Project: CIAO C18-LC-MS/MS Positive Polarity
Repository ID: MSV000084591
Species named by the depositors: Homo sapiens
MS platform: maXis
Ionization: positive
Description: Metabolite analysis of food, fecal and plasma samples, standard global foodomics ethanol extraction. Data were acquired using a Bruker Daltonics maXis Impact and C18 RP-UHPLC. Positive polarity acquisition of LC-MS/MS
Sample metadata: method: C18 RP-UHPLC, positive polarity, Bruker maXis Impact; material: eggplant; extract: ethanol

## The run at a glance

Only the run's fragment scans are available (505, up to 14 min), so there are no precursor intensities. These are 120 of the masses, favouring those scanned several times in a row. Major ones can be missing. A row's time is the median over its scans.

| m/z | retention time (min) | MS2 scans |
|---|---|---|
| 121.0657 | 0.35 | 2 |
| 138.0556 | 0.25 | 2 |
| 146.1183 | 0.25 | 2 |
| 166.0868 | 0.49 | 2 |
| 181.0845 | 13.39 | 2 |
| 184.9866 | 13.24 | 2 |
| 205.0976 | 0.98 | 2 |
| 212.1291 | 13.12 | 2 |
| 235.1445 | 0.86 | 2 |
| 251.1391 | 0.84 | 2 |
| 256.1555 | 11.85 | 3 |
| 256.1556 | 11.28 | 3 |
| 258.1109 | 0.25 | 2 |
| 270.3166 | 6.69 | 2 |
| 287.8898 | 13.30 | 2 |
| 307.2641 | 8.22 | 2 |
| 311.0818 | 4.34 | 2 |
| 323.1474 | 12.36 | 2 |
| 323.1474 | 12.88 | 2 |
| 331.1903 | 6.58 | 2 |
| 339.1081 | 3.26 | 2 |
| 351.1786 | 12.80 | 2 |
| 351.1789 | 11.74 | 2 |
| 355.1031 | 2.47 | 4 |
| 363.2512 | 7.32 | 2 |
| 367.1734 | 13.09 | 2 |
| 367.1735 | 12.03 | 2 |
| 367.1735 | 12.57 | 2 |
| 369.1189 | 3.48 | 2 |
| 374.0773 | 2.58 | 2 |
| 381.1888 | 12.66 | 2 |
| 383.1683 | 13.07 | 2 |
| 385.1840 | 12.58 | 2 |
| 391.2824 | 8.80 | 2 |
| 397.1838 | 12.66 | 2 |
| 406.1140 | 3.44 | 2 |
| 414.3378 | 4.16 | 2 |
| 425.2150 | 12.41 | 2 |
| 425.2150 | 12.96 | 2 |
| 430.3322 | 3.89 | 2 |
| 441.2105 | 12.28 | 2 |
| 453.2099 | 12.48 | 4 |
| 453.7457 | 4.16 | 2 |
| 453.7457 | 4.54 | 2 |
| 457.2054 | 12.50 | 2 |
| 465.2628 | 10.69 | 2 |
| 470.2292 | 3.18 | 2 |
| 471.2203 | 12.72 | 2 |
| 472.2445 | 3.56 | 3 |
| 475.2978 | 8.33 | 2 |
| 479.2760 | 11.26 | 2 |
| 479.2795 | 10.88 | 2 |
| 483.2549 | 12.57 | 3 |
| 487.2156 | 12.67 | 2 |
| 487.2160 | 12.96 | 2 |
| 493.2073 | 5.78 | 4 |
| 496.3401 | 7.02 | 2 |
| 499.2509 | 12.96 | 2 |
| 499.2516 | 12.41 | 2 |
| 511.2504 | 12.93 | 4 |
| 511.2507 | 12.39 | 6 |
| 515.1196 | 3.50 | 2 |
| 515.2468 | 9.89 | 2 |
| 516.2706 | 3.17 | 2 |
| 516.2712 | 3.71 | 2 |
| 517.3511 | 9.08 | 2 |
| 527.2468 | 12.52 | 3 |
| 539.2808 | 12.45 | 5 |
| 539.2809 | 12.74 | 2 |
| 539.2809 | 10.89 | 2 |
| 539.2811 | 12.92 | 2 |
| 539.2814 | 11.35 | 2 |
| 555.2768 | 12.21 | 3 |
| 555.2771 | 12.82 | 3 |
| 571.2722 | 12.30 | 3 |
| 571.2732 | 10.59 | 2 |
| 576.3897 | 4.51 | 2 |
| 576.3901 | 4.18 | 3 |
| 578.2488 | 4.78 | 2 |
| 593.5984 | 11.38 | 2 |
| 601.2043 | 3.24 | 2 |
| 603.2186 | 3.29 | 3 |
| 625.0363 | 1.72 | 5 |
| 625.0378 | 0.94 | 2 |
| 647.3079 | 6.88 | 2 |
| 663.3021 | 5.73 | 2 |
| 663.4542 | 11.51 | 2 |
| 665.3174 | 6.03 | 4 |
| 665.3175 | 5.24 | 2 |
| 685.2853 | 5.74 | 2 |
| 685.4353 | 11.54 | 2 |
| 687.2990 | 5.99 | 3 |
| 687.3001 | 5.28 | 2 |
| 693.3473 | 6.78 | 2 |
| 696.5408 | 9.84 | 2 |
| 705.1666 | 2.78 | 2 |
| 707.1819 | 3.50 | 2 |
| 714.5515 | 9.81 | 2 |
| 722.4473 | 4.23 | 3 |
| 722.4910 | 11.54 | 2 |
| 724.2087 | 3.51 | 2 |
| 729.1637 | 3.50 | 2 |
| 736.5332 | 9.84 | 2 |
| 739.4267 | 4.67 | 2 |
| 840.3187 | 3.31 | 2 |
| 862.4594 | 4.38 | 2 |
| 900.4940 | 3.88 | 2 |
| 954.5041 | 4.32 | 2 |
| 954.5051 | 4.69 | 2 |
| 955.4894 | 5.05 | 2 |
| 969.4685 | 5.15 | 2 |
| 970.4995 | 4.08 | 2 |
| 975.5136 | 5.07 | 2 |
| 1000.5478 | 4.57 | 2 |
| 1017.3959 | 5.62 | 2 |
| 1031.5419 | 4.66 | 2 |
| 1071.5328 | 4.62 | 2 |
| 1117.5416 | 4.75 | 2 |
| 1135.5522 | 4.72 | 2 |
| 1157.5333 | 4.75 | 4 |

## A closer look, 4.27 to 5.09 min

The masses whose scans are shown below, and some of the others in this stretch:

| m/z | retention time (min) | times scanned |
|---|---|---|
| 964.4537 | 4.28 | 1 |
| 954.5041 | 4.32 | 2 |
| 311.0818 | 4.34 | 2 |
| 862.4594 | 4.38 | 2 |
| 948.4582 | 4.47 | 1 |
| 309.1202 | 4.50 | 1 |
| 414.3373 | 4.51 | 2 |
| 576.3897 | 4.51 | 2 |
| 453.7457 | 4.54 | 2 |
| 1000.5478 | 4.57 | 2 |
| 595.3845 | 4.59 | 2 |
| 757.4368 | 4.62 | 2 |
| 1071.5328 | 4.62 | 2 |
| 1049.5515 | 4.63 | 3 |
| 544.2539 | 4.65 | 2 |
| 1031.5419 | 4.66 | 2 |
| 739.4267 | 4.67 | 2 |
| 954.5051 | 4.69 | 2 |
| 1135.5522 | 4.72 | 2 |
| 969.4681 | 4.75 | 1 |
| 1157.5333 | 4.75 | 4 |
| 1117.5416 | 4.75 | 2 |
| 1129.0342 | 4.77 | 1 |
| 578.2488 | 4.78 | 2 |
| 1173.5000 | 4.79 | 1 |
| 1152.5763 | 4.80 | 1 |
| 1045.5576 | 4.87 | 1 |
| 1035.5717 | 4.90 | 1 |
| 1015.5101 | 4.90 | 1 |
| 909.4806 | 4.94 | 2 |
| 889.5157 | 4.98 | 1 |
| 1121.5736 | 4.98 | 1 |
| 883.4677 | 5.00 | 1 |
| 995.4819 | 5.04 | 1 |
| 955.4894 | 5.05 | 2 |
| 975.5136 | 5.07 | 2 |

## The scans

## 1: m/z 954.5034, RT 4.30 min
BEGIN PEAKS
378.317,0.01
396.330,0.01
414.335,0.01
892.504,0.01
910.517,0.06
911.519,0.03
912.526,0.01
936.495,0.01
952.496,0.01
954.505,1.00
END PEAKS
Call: Mass differences fit H2O to 936.495, CO2 to 910.517.

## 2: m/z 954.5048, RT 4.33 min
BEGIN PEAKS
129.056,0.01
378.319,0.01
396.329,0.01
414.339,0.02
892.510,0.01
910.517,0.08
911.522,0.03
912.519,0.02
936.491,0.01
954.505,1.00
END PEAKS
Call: Mass differences fit H2O to 936.491, CO2 to 910.517.

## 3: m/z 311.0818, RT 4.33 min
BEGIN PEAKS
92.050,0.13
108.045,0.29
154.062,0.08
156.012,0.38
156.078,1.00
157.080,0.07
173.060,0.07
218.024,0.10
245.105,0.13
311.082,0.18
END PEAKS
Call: The ion is C12H15N4O4S+.
Assigned peaks: 92.050 C6H6N+ | 108.045 C6H6NO+ | 154.062 C6H8N3O2+ | 156.012 C6H6NO2S+ | 156.078 C6H10N3O2+ | 218.024 C6H8N3O4S+ loss of C6H7N | 245.105 C12H13N4O2+ loss of H2O2S | 311.082 C12H15N4O4S+ precursor

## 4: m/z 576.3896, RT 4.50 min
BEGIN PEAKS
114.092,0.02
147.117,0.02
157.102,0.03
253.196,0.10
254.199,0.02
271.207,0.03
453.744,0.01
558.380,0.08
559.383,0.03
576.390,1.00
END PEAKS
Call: [M+H]+ of C33H53NO7; a weak lead is 3beta-{O-glucopyranosyloxy}-22alphaN-spirosol-5-ene, CC1CCC2(NC1)OC1CC3C4CC=C5CC(OC6OC(CO)C(O)C(O)C6O)CCC5(C)C4CCC3(C)C1C2C or something close to it. Likely class: Steroids and steroid derivatives.
Assigned peaks: 114.092 C6H12NO+ | 147.117 C11H15+ | 157.102 C12H13+ | 253.196 C19H25+ | 271.207 C19H27O+ | 558.380 C33H52NO6+ loss of H2O | 576.390 C33H54NO7+ precursor

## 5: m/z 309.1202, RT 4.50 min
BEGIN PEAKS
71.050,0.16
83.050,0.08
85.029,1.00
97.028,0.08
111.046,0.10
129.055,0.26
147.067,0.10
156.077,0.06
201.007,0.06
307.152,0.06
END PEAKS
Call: Tentative composition C12H21O9+.
Assigned peaks: 71.050 C4H7O+ | 83.050 C5H7O+ | 85.029 C4H5O2+ | 97.028 C5H5O2+ | 111.046 C6H7O2+ | 129.055 C6H9O3+ | 147.067 C6H11O4+
Possible structures for C12H22O10 [M+H-H2O]+ (probability): 19% Neohesperidose, CC1OC(OC2C(O)OC(CO)C(O)C2O)C(O)C(O)C1O | 13% Robinose, CC1OC(OCC2OC(O)C(O)C(O)C2O)C(O)C(O)C1O | 7% beta-Fucp-(1->3)-Glcp, CC1OC(OC2C(O)C(O)OC(CO)C2O)C(O)C(O)C1O | 61% something else

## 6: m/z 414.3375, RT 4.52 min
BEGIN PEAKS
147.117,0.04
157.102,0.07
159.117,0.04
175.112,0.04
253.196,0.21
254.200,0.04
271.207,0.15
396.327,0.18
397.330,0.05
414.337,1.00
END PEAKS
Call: Level 2: Solasodine | C27H43NO2 | [M+H]+ | CC1CCC2(NC1)OC1CC3C4CC=C5CC(O)CCC5(C)C4CCC3(C)C1C2C.
Assigned peaks: 147.117 C11H15+ | 157.102 C12H13+ | 159.117 C12H15+ | 175.112 C12H15O+ | 253.196 C19H25+ | 271.207 C19H27O+ | 396.327 C27H42NO+ loss of H2O | 414.337 C27H44NO2+ precursor

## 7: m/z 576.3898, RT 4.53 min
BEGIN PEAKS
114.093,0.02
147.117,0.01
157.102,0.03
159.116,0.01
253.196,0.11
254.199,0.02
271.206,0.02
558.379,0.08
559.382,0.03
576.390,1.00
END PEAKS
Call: [M+H]+ of C33H53NO7; a weak lead is 3beta-{O-glucopyranosyloxy}-22alphaN-spirosol-5-ene, CC1CCC2(NC1)OC1CC3C4CC=C5CC(OC6OC(CO)C(O)C(O)C6O)CCC5(C)C4CCC3(C)C1C2C or something close to it. Likely class: Steroids and steroid derivatives.
Assigned peaks: 114.093 C6H12NO+ | 147.117 C11H15+ | 157.102 C12H13+ | 159.116 C12H15+ | 253.196 C19H25+ | 271.206 C19H27O+ | 558.379 C33H52NO6+ loss of H2O | 576.390 C33H54NO7+ precursor

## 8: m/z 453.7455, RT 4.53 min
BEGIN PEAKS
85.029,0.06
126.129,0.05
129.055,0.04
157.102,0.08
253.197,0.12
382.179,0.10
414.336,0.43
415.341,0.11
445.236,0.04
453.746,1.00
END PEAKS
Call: Small ions: 126.129 C8H16N+, 85.029 C4H5O2+.

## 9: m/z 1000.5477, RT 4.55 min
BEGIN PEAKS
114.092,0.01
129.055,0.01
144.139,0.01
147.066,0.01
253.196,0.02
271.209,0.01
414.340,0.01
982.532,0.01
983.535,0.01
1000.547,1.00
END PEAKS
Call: [M+H]+ of C50H81NO19; a weak lead is CC1CCC2(NC1)OC1CC3C4CC=C5CC(OC6OC(CO)C(OC7OC(C)C(O)C(O)C7OC7OCC(O)C(O)C7O)C(O)C6OC6OC(C)C(O)C(O)C6O)CCC5(C)C4CCC3(C)C1C2C or something close to it. Likely class: Steroids and steroid derivatives.
Assigned peaks: 114.092 C6H12NO+ | 129.055 C6H9O3+ | 144.139 C8H18NO+ | 147.066 C6H11O4+ | 253.196 C19H25+ | 271.209 C19H27O+ | 414.340 C27H44NO2+ | 982.532 C50H80NO18+ loss of H2O | 983.535 C50H79O19+ loss of NH3 | 1000.547 C50H82NO19+ precursor
Possible structures for C50H81NO19 [M+H]+ (probability): 42% CC1CCC2(NC1)OC1CC3C4CC=C5CC(OC6OC(CO)C(OC7OC(C)C(O)C(O)C7OC7OCC(O)C(O)C7O)C(O)C6OC6OC(C)C(O)C(O)C6O)CCC5(C)C4CCC3(C)C1C2C | 7% CC1CCC2(NC1)OC1CC3C4CC=C5CC(OC6OC(CO)C(OC7OC(C)C(O)C(O)C7O)C(OC7OCC(O)C(O)C7O)C6OC6OC(C)C(O)C(O)C6O)CCC5(C)C4CCC3(C)C1C2C | 51% something else

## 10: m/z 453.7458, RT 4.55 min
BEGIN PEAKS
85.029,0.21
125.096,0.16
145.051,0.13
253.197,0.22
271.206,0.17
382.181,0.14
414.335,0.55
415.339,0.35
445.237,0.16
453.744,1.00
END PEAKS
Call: Small ions: 85.029 C4H5O2+.

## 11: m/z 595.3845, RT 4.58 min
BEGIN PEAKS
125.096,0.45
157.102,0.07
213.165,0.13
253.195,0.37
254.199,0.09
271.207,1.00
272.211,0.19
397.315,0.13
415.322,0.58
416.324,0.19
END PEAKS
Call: Tentative composition C33H55O9+. Likely class: Steroids and steroid derivatives.
Assigned peaks: 125.096 C8H13O+ | 157.102 C12H13+ | 213.165 C16H21+ | 253.195 C19H25+ | 271.207 C19H27O+ | 397.315 C27H41O2+ | 415.322 C27H43O3+

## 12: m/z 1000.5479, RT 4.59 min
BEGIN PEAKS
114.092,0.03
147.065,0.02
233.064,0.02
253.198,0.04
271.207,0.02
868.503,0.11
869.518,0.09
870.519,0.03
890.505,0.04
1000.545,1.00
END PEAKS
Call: Likely formula C50H81NO19 ([M+H]+, ion C50H82NO19+). A better scan would help confirm this.
Assigned peaks: 114.092 C6H12NO+ | 147.065 C6H11O4+ | 253.198 C19H25+ | 271.207 C19H27O+ | 1000.545 C50H82NO19+ precursor
Possible structures for C50H81NO19 [M+H]+ (probability): 30% CC1CCC2(NC1)OC1CC3C4CC=C5CC(OC6OC(CO)C(OC7OC(C)C(O)C(O)C7OC7OCC(O)C(O)C7O)C(O)C6OC6OC(C)C(O)C(O)C6O)CCC5(C)C4CCC3(C)C1C2C | 5% CC1CCC2(NC1)OC1CC3C4CC=C5CC(OC6OC(CO)C(OC7OC(C)C(O)C(O)C7O)C(OC7OCC(O)C(O)C7O)C6OC6OC(C)C(O)C(O)C6O)CCC5(C)C4CCC3(C)C1C2C | 65% something else

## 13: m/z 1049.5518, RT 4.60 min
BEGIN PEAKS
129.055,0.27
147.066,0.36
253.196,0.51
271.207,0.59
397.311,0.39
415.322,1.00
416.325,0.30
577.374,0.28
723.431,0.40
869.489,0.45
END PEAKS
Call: [M+H]+ of C51H84O22; a weak lead is CC(CCC1(O)OC2CC3C4CC=C5CC(OC6OC(CO)C(OC7OC(C)C(O)C(O)C7OC7OC(C)C(O)C(O)C7O)C(O)C6O)CCC5(C)C4CCC3(C)C2C1C)COC1OC(CO)C(O)C(O)C1O or something close to it. Likely class: Steroids and steroid derivatives.
Assigned peaks: 129.055 C6H9O3+ | 147.066 C6H11O4+ | 253.196 C19H25+ | 271.207 C19H27O+ | 397.311 C27H41O2+ | 415.322 C27H43O3+ | 577.374 C33H53O8+ | 723.431 C39H63O12+ | 869.489 C45H73O16+

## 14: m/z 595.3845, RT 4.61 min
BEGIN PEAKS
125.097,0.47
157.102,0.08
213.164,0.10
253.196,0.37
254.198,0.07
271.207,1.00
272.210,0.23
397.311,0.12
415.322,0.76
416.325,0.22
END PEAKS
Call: Tentative composition C33H55O9+. Likely class: Steroids and steroid derivatives.
Assigned peaks: 125.097 C8H13O+ | 157.102 C12H13+ | 213.164 C16H21+ | 253.196 C19H25+ | 271.207 C19H27O+ | 397.311 C27H41O2+ | 415.322 C27H43O3+

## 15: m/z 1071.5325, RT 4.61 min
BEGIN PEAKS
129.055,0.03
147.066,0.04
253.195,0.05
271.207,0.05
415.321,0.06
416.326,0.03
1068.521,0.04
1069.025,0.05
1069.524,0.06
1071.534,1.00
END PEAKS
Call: Appears at about the same time as scan 13, and together they fit one molecule, C51H84O22, as [M+H]+ there and [M+Na]+ here. That would make the ion C51H84NaO22+.
Assigned peaks: 129.055 C6H9O3+ | 147.066 C6H11O4+ | 1071.534 C51H84NaO22+ precursor

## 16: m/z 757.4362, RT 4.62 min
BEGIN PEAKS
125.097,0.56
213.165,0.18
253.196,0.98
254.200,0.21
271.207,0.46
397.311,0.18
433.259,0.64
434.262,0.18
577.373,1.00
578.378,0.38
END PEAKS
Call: Likely formula C39H64O14 ([M+H]+, ion C39H65O14+). Likely class: Steroids and steroid derivatives.
Assigned peaks: 125.097 C8H13O+ | 213.165 C16H21+ | 253.196 C19H25+ | 271.207 C19H27O+ | 397.311 C27H41O2+ | 433.259 C25H37O6+ | 577.373 C33H53O8+
Possible structures for C39H64O14 [M+H]+ (probability): 15% CC(CCC1(O)OC2CC3C4CC=C5CC(OC6OC(CO)C(O)C(O)C6O)CCC5(C)C4CCC3(C)C2C1C)COC1OC(CO)C(O)C(O)C1O | 85% something else

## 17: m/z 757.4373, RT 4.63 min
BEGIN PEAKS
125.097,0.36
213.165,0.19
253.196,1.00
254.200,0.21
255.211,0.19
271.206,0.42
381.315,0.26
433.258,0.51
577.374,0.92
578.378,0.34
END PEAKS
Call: Likely formula C39H64O14 ([M+H]+, ion C39H65O14+). Likely class: Steroids and steroid derivatives.
Assigned peaks: 125.097 C8H13O+ | 213.165 C16H21+ | 253.196 C19H25+ | 255.211 C19H27+ | 271.206 C19H27O+ | 381.315 C27H41O+ | 433.258 C25H37O6+ | 577.374 C33H53O8+
Possible structures for C39H64O14 [M+H]+ (probability): 15% CC(CCC1(O)OC2CC3C4CC=C5CC(OC6OC(CO)C(O)C(O)C6O)CCC5(C)C4CCC3(C)C2C1C)COC1OC(CO)C(O)C(O)C1O | 85% something else

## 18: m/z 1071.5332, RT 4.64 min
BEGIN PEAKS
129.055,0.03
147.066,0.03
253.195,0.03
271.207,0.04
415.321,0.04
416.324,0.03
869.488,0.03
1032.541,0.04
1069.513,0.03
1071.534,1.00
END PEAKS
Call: Appears at about the same time as scan 13, and the two masses fit one molecule, C51H84O22, as [M+H]+ there and [M+Na]+ here. The ion is then C51H84NaO22+.
Assigned peaks: 129.055 C6H9O3+ | 147.066 C6H11O4+ | 1071.534 C51H84NaO22+ precursor

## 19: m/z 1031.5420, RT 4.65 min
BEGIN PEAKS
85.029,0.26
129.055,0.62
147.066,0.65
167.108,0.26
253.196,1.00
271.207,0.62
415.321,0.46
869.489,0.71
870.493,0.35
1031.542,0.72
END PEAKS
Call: Elutes with scan 13, and the two masses fit one molecule, C51H84O22, as [M+H]+ there and [M+H-H2O]+ here. So this ion is probably C51H83O21+.
Assigned peaks: 85.029 C4H5O2+ | 129.055 C6H9O3+ | 147.066 C6H11O4+ | 167.108 C10H15O2+ | 253.196 C19H25+ | 271.207 C19H27O+ | 415.321 C27H43O3+ | 869.489 C45H73O16+ | 1031.542 C51H83O21+ precursor

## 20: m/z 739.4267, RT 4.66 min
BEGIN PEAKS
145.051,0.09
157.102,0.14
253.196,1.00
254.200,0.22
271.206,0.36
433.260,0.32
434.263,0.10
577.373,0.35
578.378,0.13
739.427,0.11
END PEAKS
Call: Appears at about the same time as scan 16, and the two masses fit one molecule, C39H64O14, as [M+H]+ there and [M+H-H2O]+ here. [M+H-H2O]+ of C39H64O14; a weak lead is CC(CCC1(O)OC2CC3C4CC=C5CC(OC6OC(CO)C(O)C(O)C6O)CCC5(C)C4CCC3(C)C2C1C)COC1OC(CO)C(O)C(O)C1O or something close to it. Likely class: Steroids and steroid derivatives.
Assigned peaks: 145.051 C6H9O4+ | 157.102 C12H13+ | 253.196 C19H25+ | 271.206 C19H27O+ | 433.260 C25H37O6+ | 577.373 C33H53O8+ | 739.427 C39H63O13+ precursor
Possible structures (probability): 13% CC(CCC1(O)OC2CC3C4CC=C5CC(OC6OC(CO)C(O)C(O)C6O)CCC5(C)C4CCC3(C)C2C1C)COC1OC(CO)C(O)C(O)C1O as [M+H-H2O]+ | 13% Funkioside C, CC1CCC2(OC1)OC1CC3C4CC=C5CC(OC6OC(CO)C(OC7OC(CO)C(O)C(O)C7O)C(O)C6O)CCC5(C)C4CCC3(C)C1C2C as [M+H]+ | 7% Melongoside F, CC1CCC2(OC1)OC1CC3C4CC=C5CC(OC6OC(CO)C(O)C(O)C6OC6OC(CO)C(O)C(O)C6O)CCC5(C)C4CCC3(C)C1C2C as [M+H]+ | 4% CC1CCC2(OC1)OC1CC3C4CC=C5CC(OC6OC(CO)C(O)C(OC7OC(CO)C(O)C(O)C7O)C6O)CCC5(C)C4CCC3(C)C1C2C as [M+H]+ | 63% something else

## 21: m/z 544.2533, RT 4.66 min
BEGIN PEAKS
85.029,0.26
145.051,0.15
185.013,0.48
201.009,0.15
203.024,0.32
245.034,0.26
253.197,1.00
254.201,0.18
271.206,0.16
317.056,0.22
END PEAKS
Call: Small ions: 85.029 C4H5O2+.

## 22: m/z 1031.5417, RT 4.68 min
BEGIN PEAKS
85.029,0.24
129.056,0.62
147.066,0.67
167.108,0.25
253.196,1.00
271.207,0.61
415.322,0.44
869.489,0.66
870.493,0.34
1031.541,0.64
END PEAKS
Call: Comes out with scan 13, and together they fit one molecule, C51H84O22, as [M+H]+ there and [M+H-H2O]+ here. So this ion is probably C51H83O21+.
Assigned peaks: 85.029 C4H5O2+ | 129.056 C6H9O3+ | 147.066 C6H11O4+ | 167.108 C10H15O2+ | 253.196 C19H25+ | 271.207 C19H27O+ | 415.322 C27H43O3+ | 869.489 C45H73O16+ | 1031.541 C51H83O21+ precursor

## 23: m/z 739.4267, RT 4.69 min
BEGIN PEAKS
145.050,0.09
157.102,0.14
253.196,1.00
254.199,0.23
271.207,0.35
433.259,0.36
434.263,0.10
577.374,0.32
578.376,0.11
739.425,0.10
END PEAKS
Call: Comes out with scan 16, and the two masses fit one molecule, C39H64O14, as [M+H]+ there and [M+H-H2O]+ here. [M+H-H2O]+ of C39H64O14; a weak lead is CC(CCC1(O)OC2CC3C4CC=C5CC(OC6OC(CO)C(O)C(O)C6O)CCC5(C)C4CCC3(C)C2C1C)COC1OC(CO)C(O)C(O)C1O or something close to it. Likely class: Steroids and steroid derivatives.
Assigned peaks: 145.050 C6H9O4+ | 157.102 C12H13+ | 253.196 C19H25+ | 271.207 C19H27O+ | 433.259 C25H37O6+ | 577.374 C33H53O8+ | 739.425 C39H63O13+ precursor
Possible structures (probability): 13% CC(CCC1(O)OC2CC3C4CC=C5CC(OC6OC(CO)C(O)C(O)C6O)CCC5(C)C4CCC3(C)C2C1C)COC1OC(CO)C(O)C(O)C1O as [M+H-H2O]+ | 13% Funkioside C, CC1CCC2(OC1)OC1CC3C4CC=C5CC(OC6OC(CO)C(OC7OC(CO)C(O)C(O)C7O)C(O)C6O)CCC5(C)C4CCC3(C)C1C2C as [M+H]+ | 7% Melongoside F, CC1CCC2(OC1)OC1CC3C4CC=C5CC(OC6OC(CO)C(O)C(O)C6OC6OC(CO)C(O)C(O)C6O)CCC5(C)C4CCC3(C)C1C2C as [M+H]+ | 4% CC1CCC2(OC1)OC1CC3C4CC=C5CC(OC6OC(CO)C(O)C(OC7OC(CO)C(O)C(O)C7O)C6O)CCC5(C)C4CCC3(C)C1C2C as [M+H]+ | 63% something else

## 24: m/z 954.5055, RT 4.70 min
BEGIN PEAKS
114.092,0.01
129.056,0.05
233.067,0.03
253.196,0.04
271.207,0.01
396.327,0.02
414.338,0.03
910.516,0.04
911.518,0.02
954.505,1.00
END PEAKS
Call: Likely formula C48H75NO18 ([M+H]+, ion C48H76NO18+).
Assigned peaks: 114.092 C6H12NO+ | 129.056 C6H9O3+ | 233.067 C9H13O7+ | 253.196 C19H25+ | 271.207 C19H27O+ | 396.327 C27H42NO+ | 414.338 C27H44NO2+ | 910.516 C47H76NO16+ loss of CO2 | 954.505 C48H76NO18+ precursor

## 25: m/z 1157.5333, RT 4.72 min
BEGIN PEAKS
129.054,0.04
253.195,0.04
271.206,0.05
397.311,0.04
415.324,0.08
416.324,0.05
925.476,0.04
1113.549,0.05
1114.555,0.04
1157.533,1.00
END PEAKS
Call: Tentative composition C54H86NaO25+. Another ion of the same compound would help confirm this.
Assigned peaks: 1113.549 C53H86NaO23+ loss of CO2 | 1157.533 C54H86NaO25+ precursor

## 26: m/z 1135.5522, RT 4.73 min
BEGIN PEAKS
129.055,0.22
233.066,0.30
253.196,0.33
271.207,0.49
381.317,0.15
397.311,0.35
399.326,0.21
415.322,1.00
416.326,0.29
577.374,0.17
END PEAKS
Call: Tentative composition C54H87O25+. Another ion of the same compound would help confirm this.
Assigned peaks: 129.055 C6H9O3+ | 233.066 C9H13O7+ | 253.196 C19H25+ | 271.207 C19H27O+ | 381.317 C27H41O+ | 397.311 C27H41O2+ | 399.326 C27H43O2+ | 415.322 C27H43O3+

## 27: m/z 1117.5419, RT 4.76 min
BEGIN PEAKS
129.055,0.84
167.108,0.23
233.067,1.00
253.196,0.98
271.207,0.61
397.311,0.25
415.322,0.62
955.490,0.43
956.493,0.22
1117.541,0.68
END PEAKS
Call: Tentative composition C54H85O24+. Likely class: Steroids and steroid derivatives.
Assigned peaks: 129.055 C6H9O3+ | 167.108 C10H15O2+ | 233.067 C9H13O7+ | 253.196 C19H25+ | 271.207 C19H27O+ | 397.311 C27H41O2+ | 415.322 C27H43O3+ | 955.490 C48H75O19+ | 1117.541 C54H85O24+ precursor

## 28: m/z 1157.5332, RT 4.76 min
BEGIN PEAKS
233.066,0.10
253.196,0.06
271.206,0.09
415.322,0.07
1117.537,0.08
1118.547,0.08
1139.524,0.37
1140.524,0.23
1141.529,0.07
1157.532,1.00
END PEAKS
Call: Likely formula C54H86O25 ([M+Na]+, ion C54H86NaO25+). Likely class: Steroids and steroid derivatives. Another ion of the same compound would help confirm this.
Assigned peaks: 1139.524 C54H84NaO24+ loss of H2O | 1157.532 C54H86NaO25+ precursor

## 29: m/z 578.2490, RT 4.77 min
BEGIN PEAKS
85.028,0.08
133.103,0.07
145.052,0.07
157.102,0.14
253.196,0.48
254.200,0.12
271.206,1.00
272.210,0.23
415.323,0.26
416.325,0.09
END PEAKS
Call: Small ions: 133.103 C10H13+. Candidate ion formulas, none certain: C30H41KN3O4S+, score 0.46.

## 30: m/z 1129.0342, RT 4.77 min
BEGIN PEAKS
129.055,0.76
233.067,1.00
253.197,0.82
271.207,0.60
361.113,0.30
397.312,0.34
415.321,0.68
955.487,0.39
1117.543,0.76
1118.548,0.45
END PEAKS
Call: Not annotated.

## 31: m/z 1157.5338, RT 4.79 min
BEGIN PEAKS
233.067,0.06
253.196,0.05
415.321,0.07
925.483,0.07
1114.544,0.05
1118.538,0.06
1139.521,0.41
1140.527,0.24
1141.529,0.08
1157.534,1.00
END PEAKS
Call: Likely formula C54H86O25 ([M+Na]+, ion C54H86NaO25+). Likely class: Steroids and steroid derivatives. Another ion of the same compound would help confirm this.
Assigned peaks: 233.067 C9H13O7+ | 1139.521 C54H84NaO24+ loss of H2O | 1157.534 C54H86NaO25+ precursor

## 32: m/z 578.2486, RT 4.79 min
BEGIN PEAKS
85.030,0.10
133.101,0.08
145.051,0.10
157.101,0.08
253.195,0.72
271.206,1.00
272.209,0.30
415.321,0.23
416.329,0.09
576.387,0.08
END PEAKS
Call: Small ions: 85.030 C4H5O2+.

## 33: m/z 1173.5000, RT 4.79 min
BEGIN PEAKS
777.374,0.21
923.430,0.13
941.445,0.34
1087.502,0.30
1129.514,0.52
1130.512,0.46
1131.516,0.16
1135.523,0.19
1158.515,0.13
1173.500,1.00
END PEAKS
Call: Comes out with scan 28, and together they fit one molecule, C54H86O25, as [M+Na]+ there and [M+K]+ here. Going by this scan only: Mass differences fit CO2 to 1129.514, C3H2O3 to 1087.502.

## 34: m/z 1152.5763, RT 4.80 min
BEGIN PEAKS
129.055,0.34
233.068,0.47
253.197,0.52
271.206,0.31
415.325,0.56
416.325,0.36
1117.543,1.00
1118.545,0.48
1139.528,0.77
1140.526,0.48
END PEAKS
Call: Elutes with scan 28, and together they fit one molecule, C54H86O25, as [M+Na]+ there and [M+NH4]+ here. That would make the ion C54H90NO25+.
Assigned peaks: 129.055 C6H9O3+ | 233.068 C9H13O7+ | 253.197 C19H25+ | 271.206 C19H27O+ | 415.325 C27H43O3+ | 1117.543 C54H85O24+ loss of H2O + NH3

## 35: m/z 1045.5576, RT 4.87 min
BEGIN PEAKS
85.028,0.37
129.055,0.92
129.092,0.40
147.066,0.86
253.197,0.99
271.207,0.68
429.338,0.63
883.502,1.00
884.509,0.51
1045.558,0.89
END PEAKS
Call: Likely formula C52H86O22 ([M+H-H2O]+, ion C52H85O21+). Likely class: Steroids and steroid derivatives.
Assigned peaks: 85.028 C4H5O2+ | 129.055 C6H9O3+ | 129.092 C7H13O2+ | 147.066 C6H11O4+ | 253.197 C19H25+ | 271.207 C19H27O+ | 429.338 C28H45O3+ | 1045.558 C52H85O21+ precursor
Possible structures for C52H86O22 [M+H-H2O]+ (probability): 7% CC(CCCC1(O)OC2CC3C4CC=C5CC(OC6OC(CO)C(OC7OC(C)C(O)C(O)C7O)C(O)C6OC6OC(C)C(O)C(O)C6O)CCC5(C)C4CCC3(C)C2C1C)COC1OC(CO)C(O)C(O)C1O | 6% Methylprotodioscin, COC1(CCC(C)COC2OC(CO)C(O)C(O)C2O)OC2CC3C4CC=C5CC(OC6OC(CO)C(OC7OC(C)C(O)C(O)C7O)C(O)C6OC6OC(C)C(O)C(O)C6O)CCC5(C)C4CCC3(C)C2C1C | 87% something else

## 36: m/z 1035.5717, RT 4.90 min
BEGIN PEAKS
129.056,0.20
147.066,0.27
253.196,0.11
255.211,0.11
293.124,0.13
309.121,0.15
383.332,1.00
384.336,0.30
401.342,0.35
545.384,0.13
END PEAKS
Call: Tentative composition C51H87O21+.
Assigned peaks: 129.056 C6H9O3+ | 147.066 C6H11O4+ | 253.196 C19H25+ | 255.211 C19H27+ | 293.124 C12H21O8+ | 309.121 C12H21O9+ | 383.332 C27H43O+ | 401.342 C27H45O2+

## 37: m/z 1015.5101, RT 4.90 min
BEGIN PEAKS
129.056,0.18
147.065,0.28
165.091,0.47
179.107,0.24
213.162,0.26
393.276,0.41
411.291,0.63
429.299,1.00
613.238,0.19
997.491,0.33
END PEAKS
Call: Tentative composition C50H79O21+.
Assigned peaks: 129.056 C6H9O3+ | 147.065 C6H11O4+ | 165.091 C10H13O2+ | 179.107 C11H15O2+ | 411.291 C27H39O3+ | 429.299 C27H41O4+ | 613.238 C25H41O17+
Possible structures for C50H78O21 [M+H]+ (probability): 5% CC(C(=O)CCC(C)CO)=C1C(=O)CC2C3CC=C4CC(OC5OC(COC6OCC(O)C(O)C6O)C(O)C(OC6OC(C)C(O)C(O)C6O)C5OC5OC(C)C(O)C(O)C5O)CCC4(C)C3CCC12C (in silico) | 3% CC(C(=O)CCC(C)CO)=C1C(=O)CC2C3CC=C4CC(OC5OC(CO)C(OC6OCC(O)C(O)C6O)C(OC6OC(C)C(O)C(O)C6O)C5OC5OC(C)C(O)C(O)C5O)CCC4(C)C3CCC12C (in silico) | 3% CC(C(=O)CCC(C)CO)=C1C(=O)CC2C3CCC4=CC(OC5OC(COC6OCC(O)C(O)C6O)C(O)C(OC6OC(C)C(O)C(O)C6O)C5OC5OC(C)C(O)C(O)C5O)CCC4(C)C3CCC12C (in silico) | 89% something else

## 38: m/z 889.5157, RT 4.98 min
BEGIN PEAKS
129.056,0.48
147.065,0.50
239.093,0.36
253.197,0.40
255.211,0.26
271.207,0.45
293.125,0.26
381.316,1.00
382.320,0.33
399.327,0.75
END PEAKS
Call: Likely formula C45H76O17 ([M+H]+, ion C45H77O17+). Likely class: Steroids and steroid derivatives.
Assigned peaks: 129.056 C6H9O3+ | 147.065 C6H11O4+ | 239.093 C12H15O5+ | 253.197 C19H25+ | 255.211 C19H27+ | 271.207 C19H27O+ | 293.125 C12H21O8+ | 381.316 C27H41O+ | 399.327 C27H43O2+

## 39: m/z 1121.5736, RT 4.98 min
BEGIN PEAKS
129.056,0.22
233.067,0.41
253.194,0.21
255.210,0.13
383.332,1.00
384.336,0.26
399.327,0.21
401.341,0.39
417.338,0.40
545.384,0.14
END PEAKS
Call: Tentative composition C54H89O24+.
Assigned peaks: 129.056 C6H9O3+ | 233.067 C9H13O7+ | 253.194 C19H25+ | 255.210 C19H27+ | 383.332 C27H43O+ | 399.327 C27H43O2+ | 401.341 C27H45O2+ | 417.338 C27H45O3+

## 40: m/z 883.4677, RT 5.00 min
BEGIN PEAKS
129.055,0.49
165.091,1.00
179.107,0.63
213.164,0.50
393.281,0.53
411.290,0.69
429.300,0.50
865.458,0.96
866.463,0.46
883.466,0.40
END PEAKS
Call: Tentative composition C45H71O17+.
Assigned peaks: 129.055 C6H9O3+ | 165.091 C10H13O2+ | 179.107 C11H15O2+ | 213.164 C16H21+ | 393.281 C27H37O2+ | 411.290 C27H39O3+ | 429.300 C27H41O4+ | 865.458 C45H69O16+ loss of H2O | 883.466 C45H71O17+ precursor

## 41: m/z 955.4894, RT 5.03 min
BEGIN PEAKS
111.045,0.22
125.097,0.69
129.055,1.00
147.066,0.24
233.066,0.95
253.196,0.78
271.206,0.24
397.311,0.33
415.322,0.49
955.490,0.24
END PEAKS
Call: Likely formula C48H74O19 ([M+H]+, ion C48H75O19+).
Assigned peaks: 111.045 C6H7O2+ | 125.097 C8H13O+ | 129.055 C6H9O3+ | 147.066 C6H11O4+ | 233.066 C9H13O7+ | 253.196 C19H25+ | 271.206 C19H27O+ | 397.311 C27H41O2+ | 415.322 C27H43O3+ | 955.490 C48H75O19+ precursor

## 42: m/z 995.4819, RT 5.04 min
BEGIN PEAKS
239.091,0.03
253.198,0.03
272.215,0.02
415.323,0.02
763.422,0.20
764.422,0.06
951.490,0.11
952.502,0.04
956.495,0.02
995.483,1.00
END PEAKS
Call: Tentative composition C48H76NaO20+.
Assigned peaks: 253.198 C19H25+ | 951.490 C47H76NaO18+ loss of CO2 | 995.483 C48H76NaO20+ precursor

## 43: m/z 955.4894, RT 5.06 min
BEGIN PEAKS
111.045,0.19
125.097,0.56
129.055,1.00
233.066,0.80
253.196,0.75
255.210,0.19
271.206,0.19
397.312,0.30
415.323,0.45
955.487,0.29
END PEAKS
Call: Likely formula C48H74O19 ([M+H]+, ion C48H75O19+).
Assigned peaks: 111.045 C6H7O2+ | 125.097 C8H13O+ | 129.055 C6H9O3+ | 233.066 C9H13O7+ | 253.196 C19H25+ | 255.210 C19H27+ | 271.206 C19H27O+ | 397.312 C27H41O2+ | 415.323 C27H43O3+ | 955.487 C48H75O19+ precursor

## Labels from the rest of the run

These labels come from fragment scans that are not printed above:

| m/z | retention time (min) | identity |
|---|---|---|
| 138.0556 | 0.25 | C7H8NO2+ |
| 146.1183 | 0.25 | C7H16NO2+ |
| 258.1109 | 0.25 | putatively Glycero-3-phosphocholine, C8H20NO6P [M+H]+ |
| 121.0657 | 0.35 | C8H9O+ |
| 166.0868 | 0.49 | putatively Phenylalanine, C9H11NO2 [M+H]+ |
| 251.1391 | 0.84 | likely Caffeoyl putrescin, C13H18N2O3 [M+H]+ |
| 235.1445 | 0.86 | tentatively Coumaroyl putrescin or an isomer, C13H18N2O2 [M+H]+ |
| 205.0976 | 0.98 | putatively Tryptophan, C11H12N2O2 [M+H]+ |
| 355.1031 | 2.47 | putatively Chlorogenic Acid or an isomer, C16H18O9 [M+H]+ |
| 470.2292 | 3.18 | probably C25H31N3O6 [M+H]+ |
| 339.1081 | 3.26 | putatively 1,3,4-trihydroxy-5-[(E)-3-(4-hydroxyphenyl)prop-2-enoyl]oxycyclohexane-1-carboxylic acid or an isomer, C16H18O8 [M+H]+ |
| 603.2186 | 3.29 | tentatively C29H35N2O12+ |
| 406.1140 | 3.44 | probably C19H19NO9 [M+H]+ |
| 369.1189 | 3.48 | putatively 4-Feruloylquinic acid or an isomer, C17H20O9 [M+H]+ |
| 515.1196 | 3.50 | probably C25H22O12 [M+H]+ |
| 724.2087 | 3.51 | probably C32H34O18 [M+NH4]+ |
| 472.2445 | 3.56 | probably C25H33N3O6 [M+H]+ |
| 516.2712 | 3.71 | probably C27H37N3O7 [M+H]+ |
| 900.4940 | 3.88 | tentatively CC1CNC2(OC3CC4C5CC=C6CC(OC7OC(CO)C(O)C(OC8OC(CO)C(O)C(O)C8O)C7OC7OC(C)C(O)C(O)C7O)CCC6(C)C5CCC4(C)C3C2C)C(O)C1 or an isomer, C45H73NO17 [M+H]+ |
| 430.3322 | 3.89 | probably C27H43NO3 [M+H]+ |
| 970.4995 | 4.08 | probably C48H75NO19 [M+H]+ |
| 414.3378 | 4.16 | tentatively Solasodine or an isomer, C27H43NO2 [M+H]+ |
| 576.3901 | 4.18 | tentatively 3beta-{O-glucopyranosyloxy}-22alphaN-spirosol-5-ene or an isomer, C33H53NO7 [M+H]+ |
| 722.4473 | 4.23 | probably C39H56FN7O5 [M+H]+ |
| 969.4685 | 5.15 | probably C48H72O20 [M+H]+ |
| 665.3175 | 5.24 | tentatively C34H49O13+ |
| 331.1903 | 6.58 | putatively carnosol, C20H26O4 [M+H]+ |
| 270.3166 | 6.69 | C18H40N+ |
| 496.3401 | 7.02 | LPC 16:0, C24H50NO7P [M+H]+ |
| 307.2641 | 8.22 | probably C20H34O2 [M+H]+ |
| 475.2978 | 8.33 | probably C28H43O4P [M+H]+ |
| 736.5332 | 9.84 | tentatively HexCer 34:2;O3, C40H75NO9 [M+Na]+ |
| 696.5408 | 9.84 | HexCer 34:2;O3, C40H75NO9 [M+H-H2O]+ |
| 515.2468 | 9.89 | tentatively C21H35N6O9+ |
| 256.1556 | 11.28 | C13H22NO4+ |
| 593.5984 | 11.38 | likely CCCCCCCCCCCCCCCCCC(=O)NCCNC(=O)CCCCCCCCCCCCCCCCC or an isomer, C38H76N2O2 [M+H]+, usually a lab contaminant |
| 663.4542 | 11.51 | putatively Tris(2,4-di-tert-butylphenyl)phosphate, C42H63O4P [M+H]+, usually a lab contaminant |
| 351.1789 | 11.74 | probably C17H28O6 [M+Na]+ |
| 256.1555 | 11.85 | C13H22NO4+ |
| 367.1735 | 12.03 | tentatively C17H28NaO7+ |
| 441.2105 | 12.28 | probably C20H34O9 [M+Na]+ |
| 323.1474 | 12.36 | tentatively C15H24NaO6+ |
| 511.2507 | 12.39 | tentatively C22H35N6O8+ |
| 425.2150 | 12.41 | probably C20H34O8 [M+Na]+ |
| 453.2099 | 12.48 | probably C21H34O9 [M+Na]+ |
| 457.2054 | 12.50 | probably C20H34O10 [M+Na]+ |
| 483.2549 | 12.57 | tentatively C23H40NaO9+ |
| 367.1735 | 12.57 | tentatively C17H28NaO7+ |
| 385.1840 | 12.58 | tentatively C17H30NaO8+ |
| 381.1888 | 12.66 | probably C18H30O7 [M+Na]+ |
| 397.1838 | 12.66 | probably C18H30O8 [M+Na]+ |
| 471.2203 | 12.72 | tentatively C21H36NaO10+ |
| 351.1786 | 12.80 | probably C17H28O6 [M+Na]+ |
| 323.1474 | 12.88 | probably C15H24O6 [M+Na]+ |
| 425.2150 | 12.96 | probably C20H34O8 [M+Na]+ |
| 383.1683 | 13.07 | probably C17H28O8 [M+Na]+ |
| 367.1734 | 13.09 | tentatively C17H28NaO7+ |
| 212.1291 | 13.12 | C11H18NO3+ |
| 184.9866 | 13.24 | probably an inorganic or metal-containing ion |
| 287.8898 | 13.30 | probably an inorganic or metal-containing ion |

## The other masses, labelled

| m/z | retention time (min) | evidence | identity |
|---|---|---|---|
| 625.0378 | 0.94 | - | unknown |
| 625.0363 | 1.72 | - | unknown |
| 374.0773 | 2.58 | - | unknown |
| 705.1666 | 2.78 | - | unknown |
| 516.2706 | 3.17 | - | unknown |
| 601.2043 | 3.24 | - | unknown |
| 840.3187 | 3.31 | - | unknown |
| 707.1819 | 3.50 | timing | probably [M+H]+ of the molecule that gives 724.2087 (C32H34O18) |
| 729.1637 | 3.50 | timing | probably [M+Na]+ of the molecule that gives 724.2087 (C32H34O18) |
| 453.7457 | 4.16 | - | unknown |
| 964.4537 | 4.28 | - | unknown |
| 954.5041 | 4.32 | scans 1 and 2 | unknown |
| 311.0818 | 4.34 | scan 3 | C12H15N4O4S+ |
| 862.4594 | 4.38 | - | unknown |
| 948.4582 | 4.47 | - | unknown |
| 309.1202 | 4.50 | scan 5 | tentatively C12H21O9+ |
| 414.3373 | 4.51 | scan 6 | putatively Solasodine, C27H43NO2 [M+H]+ |
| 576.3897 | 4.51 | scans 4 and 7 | tentatively 3beta-{O-glucopyranosyloxy}-22alphaN-spirosol-5-ene or an isomer, C33H53NO7 [M+H]+ |
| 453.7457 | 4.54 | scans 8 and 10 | unknown |
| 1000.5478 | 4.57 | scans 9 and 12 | tentatively CC1CCC2(NC1)OC1CC3C4CC=C5CC(OC6OC(CO)C(OC7OC(C)C(O)C(O)C7OC7OCC(O)C(O)C7O)C(O)C6OC6OC(C)C(O)C(O)C6O)CCC5(C)C4CCC3(C)C1C2C or an isomer, C50H81NO19 [M+H]+ |
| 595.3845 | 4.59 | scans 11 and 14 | tentatively C33H55O9+ |
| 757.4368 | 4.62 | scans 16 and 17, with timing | probably [M+H]+ of the molecule that gives 739.4267 (C39H64O14) |
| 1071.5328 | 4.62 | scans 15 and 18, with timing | probably [M+Na]+ of the molecule that gives 1049.5515 (C51H84O22) |
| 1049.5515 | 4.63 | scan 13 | tentatively CC(CCC1(O)OC2CC3C4CC=C5CC(OC6OC(CO)C(OC7OC(C)C(O)C(O)C7OC7OC(C)C(O)C(O)C7O)C(O)C6O)CCC5(C)C4CCC3(C)C2C1C)COC1OC(CO)C(O)C(O)C1O or an isomer, C51H84O22 [M+H]+ |
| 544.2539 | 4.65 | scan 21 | unknown |
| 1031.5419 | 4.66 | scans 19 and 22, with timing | probably [M+H-H2O]+ of the molecule that gives 1049.5515 (C51H84O22) |
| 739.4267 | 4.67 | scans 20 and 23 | tentatively CC(CCC1(O)OC2CC3C4CC=C5CC(OC6OC(CO)C(O)C(O)C6O)CCC5(C)C4CCC3(C)C2C1C)COC1OC(CO)C(O)C(O)C1O or an isomer, C39H64O14 [M+H-H2O]+ |
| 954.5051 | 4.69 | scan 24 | probably C48H75NO18 [M+H]+ |
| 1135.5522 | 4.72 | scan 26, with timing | probably [M+H]+ of the molecule that gives 1157.5333 (C54H86O25) |
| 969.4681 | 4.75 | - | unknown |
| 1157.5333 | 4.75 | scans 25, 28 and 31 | probably C54H86O25 [M+Na]+ |
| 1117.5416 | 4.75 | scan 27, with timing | probably [M+H-H2O]+ of the molecule that gives 1157.5333 (C54H86O25) |
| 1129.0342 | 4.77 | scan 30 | unknown |
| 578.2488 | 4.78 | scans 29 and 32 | unknown |
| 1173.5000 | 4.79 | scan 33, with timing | probably [M+K]+ of the molecule that gives 1157.5333 (C54H86O25) |
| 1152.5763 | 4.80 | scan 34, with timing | probably [M+NH4]+ of the molecule that gives 1157.5333 (C54H86O25) |
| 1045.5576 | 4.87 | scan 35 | probably C52H86O22 [M+H-H2O]+ |
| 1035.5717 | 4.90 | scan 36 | tentatively C51H87O21+ |
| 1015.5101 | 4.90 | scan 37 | tentatively C50H79O21+ |
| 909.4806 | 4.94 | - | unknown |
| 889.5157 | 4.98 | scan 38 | probably C45H76O17 [M+H]+ |
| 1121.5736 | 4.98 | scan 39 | tentatively C54H89O24+ |
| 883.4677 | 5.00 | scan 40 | tentatively C45H71O17+ |
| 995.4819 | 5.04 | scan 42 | tentatively C48H76NaO20+ |
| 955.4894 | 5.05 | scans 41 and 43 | probably C48H74O19 [M+H]+ |
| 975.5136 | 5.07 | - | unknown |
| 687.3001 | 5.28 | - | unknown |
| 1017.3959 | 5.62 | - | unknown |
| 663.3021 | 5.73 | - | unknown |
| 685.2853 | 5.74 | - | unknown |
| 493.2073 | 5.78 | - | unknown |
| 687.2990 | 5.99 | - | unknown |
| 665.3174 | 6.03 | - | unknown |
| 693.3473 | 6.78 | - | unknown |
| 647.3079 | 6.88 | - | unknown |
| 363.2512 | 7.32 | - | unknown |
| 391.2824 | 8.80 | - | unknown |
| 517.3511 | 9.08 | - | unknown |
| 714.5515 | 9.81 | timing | probably [M+H]+ of the molecule that gives 696.5408 (HexCer 34:2;O3) |
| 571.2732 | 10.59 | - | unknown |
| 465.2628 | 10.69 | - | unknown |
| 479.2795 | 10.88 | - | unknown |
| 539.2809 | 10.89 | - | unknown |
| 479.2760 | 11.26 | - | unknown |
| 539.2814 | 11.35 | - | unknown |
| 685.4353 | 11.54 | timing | probably [M+Na]+ of the molecule that gives 663.4542 (putatively Tris(2,4-di-tert-butylphenyl)phosphate), usually a lab contaminant |
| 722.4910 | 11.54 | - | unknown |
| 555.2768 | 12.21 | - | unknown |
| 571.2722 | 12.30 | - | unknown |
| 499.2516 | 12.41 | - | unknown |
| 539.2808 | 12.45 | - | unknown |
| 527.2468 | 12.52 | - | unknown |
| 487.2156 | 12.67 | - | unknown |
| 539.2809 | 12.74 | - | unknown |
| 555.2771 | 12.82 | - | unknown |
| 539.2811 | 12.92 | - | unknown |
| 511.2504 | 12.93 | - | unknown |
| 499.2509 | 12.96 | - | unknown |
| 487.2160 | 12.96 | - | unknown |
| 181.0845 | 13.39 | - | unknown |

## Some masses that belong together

- At 3.51 min, 3 masses probably come from one molecule, C32H34O18: 724.2087 [M+NH4]+, 707.1819 [M+H]+ and 729.1637 [M+Na]+.
- At 4.63 min, 3 masses probably come from one molecule, tentatively CC(CCC1(O)OC2CC3C4CC=C5CC(OC6OC(CO)C(OC7OC(C)C(O)C(O)C7OC7OC(C)C(O)C(O)C7O)C(O)C6O)CCC5(C)C4CCC3(C)C2C1C)COC1OC(CO)C(O)C(O)C1O or an isomer (C51H84O22): 1049.5515 [M+H]+, 1071.5328 [M+Na]+ and 1031.5419 [M+H-H2O]+.
- At 4.67 min, 2 masses probably come from one molecule, tentatively CC(CCC1(O)OC2CC3C4CC=C5CC(OC6OC(CO)C(O)C(O)C6O)CCC5(C)C4CCC3(C)C2C1C)COC1OC(CO)C(O)C(O)C1O or an isomer (C39H64O14): 739.4267 [M+H-H2O]+ and 757.4368 [M+H]+.
- At 4.75 min, 5 masses probably come from one molecule, C54H86O25: 1157.5333 [M+Na]+, 1135.5522 [M+H]+, 1152.5763 [M+NH4]+, 1173.5000 [M+K]+ and 1117.5416 [M+H-H2O]+.
- At 9.84 min, 2 masses probably come from one molecule, HexCer 34:2;O3 (C40H75NO9): 696.5408 [M+H-H2O]+ and 714.5515 [M+H]+.
- At 11.51 min, 2 masses probably come from one molecule, putatively Tris(2,4-di-tert-butylphenyl)phosphate (C42H63O4P), usually a lab contaminant: 663.4542 [M+H]+ and 685.4353 [M+Na]+.